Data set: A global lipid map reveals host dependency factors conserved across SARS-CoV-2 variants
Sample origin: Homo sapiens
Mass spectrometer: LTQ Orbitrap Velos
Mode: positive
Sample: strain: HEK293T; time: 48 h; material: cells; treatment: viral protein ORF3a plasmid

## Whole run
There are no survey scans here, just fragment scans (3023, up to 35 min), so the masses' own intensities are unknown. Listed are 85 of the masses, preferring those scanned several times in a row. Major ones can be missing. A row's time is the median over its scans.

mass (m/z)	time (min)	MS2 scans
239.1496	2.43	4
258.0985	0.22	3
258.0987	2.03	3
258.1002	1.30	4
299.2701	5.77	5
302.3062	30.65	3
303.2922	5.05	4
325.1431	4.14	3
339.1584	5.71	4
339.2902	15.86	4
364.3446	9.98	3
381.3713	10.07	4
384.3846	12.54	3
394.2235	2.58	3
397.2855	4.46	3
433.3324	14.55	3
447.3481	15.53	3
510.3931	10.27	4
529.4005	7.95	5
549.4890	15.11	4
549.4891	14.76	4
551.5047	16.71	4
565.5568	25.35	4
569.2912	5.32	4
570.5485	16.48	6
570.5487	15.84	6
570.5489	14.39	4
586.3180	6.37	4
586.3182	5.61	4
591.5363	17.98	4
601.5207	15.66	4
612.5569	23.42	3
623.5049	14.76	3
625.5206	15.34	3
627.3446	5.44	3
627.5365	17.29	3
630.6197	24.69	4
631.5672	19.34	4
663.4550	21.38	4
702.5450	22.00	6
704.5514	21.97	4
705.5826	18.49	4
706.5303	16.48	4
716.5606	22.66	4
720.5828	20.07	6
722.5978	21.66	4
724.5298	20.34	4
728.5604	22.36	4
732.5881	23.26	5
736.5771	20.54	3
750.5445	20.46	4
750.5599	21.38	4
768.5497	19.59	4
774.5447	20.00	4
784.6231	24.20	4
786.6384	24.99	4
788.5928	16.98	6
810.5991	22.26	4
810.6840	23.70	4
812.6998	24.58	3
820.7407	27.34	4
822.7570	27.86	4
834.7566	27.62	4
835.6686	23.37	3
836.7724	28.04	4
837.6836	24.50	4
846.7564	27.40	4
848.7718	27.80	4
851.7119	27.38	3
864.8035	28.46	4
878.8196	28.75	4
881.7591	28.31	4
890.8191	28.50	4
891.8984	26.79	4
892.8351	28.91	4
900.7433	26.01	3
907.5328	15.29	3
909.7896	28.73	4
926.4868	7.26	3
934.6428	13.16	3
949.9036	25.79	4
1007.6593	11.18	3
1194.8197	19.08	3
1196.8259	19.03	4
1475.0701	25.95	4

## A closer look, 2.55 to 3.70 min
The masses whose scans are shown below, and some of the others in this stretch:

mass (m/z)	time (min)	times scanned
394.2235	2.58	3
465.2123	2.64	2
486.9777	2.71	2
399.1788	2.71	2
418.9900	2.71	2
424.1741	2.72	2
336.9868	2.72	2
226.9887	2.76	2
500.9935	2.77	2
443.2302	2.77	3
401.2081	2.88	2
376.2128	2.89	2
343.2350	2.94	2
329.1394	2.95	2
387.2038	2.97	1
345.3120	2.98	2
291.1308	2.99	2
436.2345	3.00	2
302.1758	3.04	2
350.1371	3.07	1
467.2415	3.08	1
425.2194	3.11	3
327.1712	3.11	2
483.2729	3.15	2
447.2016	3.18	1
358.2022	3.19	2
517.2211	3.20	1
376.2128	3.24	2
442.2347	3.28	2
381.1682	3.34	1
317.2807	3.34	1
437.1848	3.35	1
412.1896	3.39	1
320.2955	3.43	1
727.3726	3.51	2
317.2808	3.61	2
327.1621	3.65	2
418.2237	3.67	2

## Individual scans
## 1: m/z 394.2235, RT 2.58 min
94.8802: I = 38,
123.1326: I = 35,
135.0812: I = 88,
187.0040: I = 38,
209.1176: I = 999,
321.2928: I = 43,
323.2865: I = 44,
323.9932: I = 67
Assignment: Tentative composition C21H32NO6+. Confidence 0.85. Class: Benzene and substituted derivatives.
Peak formulas, by exact mass: 209.1176: C12H17O3+; 135.0812: C9H11O+

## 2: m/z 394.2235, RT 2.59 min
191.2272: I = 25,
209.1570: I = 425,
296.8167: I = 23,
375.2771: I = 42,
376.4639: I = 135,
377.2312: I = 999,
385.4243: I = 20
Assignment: Tentative composition C21H32NO6+. This scan alone may not settle the call. Much of the strong signal is not assigned to this ion.

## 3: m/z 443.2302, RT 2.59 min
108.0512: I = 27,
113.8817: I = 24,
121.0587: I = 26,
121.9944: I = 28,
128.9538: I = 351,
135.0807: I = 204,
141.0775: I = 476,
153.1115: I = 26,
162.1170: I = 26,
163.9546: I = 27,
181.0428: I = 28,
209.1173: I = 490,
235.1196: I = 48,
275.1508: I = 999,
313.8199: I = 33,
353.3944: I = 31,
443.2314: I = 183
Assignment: Low-mass fragments fit 141.0775 C5H9N4O+, 135.0807 C9H11O+. Ranked ion formulas (unconfirmed): C23H31N4O5+ 0.22.

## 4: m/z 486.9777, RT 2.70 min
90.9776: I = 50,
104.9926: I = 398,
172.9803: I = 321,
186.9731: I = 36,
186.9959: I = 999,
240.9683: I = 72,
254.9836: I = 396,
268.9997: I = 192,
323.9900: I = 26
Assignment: Reads as salt cluster ion (C10H12O10F3Na6+). Confidence 0.77.

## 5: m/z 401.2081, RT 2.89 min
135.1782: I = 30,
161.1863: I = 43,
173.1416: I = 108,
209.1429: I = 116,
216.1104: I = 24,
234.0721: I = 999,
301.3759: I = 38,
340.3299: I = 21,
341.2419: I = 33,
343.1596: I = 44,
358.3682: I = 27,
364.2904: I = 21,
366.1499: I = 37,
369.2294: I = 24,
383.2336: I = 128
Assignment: Tentative composition C22H29N2O5+. This scan alone may not settle the call. Much of the strong signal is not assigned to this ion.

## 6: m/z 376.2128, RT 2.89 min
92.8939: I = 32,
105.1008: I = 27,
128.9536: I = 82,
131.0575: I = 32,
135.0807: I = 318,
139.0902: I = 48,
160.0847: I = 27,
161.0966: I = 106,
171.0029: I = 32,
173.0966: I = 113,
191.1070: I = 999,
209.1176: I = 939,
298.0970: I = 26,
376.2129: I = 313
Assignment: Bisphenol A (2,3-dihydroxypropyl) glycidyl ether, C21H26O5, [M+NH4]+, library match (level 2). SMILES CC(C)(c1ccc(OCC(O)CO)cc1)c1ccc(OCC2CO2)cc1.
Peak formulas, by exact mass: 376.2129: C21H30NO5+ (precursor); 209.1176: C12H17O3+ (piece *C(C)(C)c1ccc(OCC(O)CO)cc1); 191.1070: C12H15O2+ (piece *C(C)(C)c1ccc(OCC2CO2)cc1); 173.0966: C12H13O+; 161.0966: C11H13O+; 135.0807: C9H11O+

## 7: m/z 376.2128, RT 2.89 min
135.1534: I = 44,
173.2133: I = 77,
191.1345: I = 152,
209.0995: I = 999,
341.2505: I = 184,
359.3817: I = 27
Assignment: The ion is C21H30NO5+. This scan alone may not settle the call. Much of the strong signal is not assigned to this ion.

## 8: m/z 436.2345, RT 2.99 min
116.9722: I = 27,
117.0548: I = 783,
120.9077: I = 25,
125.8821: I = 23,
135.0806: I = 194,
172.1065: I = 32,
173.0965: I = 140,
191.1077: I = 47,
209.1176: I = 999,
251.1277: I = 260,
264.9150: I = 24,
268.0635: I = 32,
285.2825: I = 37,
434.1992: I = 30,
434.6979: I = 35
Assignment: Ion C23H34NO7+, likely [M+NH4]+ of C23H30O7; structure open. Confidence 0.99.
Chance of each structure for C23H30O7 [M+NH4]+: CC(=O)OCC(O)COc1ccc(C(C)(C)c2ccc(OCC(O)CO)cc2)cc1 (in silico): 0.20; CC(=O)OC(CO)COc1ccc(C(C)(C)c2ccc(OCC(O)CO)cc2)cc1 (in silico): 0.04; something else: 0.76
Peak formulas, by exact mass: 251.1277: C14H19O4+; 209.1176: C12H17O3+; 191.1077: C12H15O2+; 173.0965: C12H13O+; 135.0806: C9H11O+; 117.0548: C5H9O3+

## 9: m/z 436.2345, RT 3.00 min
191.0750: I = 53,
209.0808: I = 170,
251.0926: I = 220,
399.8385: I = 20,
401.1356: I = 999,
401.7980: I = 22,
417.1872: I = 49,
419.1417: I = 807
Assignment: The ion is C23H34NO7+. This scan alone may not settle the call. Much of the strong signal is not assigned to this ion.

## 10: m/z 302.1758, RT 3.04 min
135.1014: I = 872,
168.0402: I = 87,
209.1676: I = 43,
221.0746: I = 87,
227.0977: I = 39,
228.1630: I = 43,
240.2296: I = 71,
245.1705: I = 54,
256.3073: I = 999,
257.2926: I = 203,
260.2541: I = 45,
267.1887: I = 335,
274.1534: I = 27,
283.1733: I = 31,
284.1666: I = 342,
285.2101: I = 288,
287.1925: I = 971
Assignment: Tentative composition C18H24NO3+. Much of the strong signal is not assigned to this ion.

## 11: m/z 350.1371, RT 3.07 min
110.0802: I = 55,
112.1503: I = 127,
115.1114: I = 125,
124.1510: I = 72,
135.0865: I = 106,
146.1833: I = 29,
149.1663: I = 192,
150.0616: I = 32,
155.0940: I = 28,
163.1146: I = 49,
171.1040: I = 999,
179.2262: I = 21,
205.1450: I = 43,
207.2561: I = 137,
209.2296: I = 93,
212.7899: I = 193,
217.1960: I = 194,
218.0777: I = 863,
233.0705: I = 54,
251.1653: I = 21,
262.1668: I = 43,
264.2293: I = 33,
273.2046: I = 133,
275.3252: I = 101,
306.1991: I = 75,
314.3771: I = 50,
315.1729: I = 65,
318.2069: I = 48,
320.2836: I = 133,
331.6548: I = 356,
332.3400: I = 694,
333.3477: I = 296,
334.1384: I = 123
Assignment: Tentative composition C19H21NNaO4+. Much of the strong signal is not assigned to this ion.

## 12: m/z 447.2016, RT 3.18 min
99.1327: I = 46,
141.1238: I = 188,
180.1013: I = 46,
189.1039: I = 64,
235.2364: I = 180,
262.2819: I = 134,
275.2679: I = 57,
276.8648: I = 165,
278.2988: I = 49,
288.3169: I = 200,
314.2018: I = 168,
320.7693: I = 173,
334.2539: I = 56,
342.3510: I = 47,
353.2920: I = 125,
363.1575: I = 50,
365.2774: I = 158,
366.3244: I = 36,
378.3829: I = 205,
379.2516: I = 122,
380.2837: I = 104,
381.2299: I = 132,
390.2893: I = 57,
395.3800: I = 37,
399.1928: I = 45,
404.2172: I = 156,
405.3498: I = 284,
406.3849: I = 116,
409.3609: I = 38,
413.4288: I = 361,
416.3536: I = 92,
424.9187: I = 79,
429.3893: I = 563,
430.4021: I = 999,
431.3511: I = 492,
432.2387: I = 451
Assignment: Tentative composition C23H28N4NaO4+. This ion alone may not settle the call. Much of the strong signal is not assigned to this ion.

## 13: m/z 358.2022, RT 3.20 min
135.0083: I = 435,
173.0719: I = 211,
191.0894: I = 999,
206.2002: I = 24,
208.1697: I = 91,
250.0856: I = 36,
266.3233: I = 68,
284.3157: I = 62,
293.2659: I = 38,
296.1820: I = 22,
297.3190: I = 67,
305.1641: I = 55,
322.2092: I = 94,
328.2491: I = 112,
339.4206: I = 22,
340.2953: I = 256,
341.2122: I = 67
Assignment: Tentative composition C21H28NO4+. Much of the strong signal is not assigned to this ion.

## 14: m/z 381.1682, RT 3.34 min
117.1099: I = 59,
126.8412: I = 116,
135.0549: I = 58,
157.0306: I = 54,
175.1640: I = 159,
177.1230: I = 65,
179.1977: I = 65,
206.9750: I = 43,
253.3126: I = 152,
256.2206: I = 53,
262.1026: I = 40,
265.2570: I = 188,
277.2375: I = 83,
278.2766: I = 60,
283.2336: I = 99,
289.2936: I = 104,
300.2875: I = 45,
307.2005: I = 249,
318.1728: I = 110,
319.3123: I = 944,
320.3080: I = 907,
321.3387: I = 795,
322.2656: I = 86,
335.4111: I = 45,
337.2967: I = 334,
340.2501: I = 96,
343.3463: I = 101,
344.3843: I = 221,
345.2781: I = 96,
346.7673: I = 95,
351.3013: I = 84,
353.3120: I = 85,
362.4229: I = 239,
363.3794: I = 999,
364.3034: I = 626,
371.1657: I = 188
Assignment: The ion is C21H26NaO5+. This ion alone may not settle the call. Much of the strong signal is not assigned to this ion.

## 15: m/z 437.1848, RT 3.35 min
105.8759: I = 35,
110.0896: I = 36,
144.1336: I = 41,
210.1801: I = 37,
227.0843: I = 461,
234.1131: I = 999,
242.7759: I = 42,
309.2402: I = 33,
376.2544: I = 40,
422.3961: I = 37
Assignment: Ranked ion formulas (unconfirmed): C22H30ClN2O5+ 0.15.

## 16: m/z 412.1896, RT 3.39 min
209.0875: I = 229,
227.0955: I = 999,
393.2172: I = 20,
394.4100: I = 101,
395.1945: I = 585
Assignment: Tentative composition C21H31ClNO5+. This scan alone may not settle the call. Much of the strong signal is not assigned to this ion.

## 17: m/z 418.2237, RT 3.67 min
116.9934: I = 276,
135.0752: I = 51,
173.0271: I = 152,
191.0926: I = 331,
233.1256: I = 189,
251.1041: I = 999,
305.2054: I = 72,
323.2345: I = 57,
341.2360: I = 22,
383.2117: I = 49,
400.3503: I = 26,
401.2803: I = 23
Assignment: The ion is C23H32NO6+. This scan alone may not settle the call. Much of the strong signal is not assigned to this ion.

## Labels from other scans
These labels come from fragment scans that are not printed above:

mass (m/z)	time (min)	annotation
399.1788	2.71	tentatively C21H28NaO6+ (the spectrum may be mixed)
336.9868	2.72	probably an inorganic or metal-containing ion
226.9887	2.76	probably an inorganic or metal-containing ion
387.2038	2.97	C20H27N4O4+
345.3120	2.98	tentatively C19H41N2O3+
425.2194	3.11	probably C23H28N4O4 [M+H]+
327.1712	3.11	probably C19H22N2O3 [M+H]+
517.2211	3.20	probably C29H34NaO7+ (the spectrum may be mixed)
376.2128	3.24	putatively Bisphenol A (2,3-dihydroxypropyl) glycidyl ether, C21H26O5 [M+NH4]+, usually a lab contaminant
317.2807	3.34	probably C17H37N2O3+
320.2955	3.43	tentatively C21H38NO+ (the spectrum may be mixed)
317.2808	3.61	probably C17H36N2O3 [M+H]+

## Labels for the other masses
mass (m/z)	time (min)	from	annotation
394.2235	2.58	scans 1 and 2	tentatively C21H32NO6+
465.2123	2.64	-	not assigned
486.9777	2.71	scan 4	probably a salt cluster ion
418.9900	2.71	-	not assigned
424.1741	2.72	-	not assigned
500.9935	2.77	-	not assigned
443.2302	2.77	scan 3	not assigned
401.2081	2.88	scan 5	tentatively C22H29N2O5+ (the spectrum may be mixed)
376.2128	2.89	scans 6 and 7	putatively Bisphenol A (2,3-dihydroxypropyl) glycidyl ether, C21H26O5 [M+NH4]+, usually a lab contaminant
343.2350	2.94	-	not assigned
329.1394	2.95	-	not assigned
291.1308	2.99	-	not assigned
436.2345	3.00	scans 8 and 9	probably C23H30O7 [M+NH4]+
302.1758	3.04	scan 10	tentatively C18H24NO3+ (the spectrum may be mixed)
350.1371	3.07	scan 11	tentatively C19H21NNaO4+ (the spectrum may be mixed)
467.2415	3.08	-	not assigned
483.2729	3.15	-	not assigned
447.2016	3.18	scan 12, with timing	probably [M+Na]+ of the molecule that gives 425.2194 (C23H28N4O4)
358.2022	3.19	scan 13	tentatively C21H28NO4+ (the spectrum may be mixed)
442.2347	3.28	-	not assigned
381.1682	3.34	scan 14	probably C21H26NaO5+ (the spectrum may be mixed)
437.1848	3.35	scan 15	not assigned
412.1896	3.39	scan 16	tentatively C21H31ClNO5+ (the spectrum may be mixed)
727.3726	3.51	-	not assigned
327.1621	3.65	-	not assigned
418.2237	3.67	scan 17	probably C23H32NO6+ (the spectrum may be mixed)

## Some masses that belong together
- At 3.11 min, 2 masses probably come from one molecule, C23H28N4O4: 425.2194 [M+H]+ and 447.2016 [M+Na]+.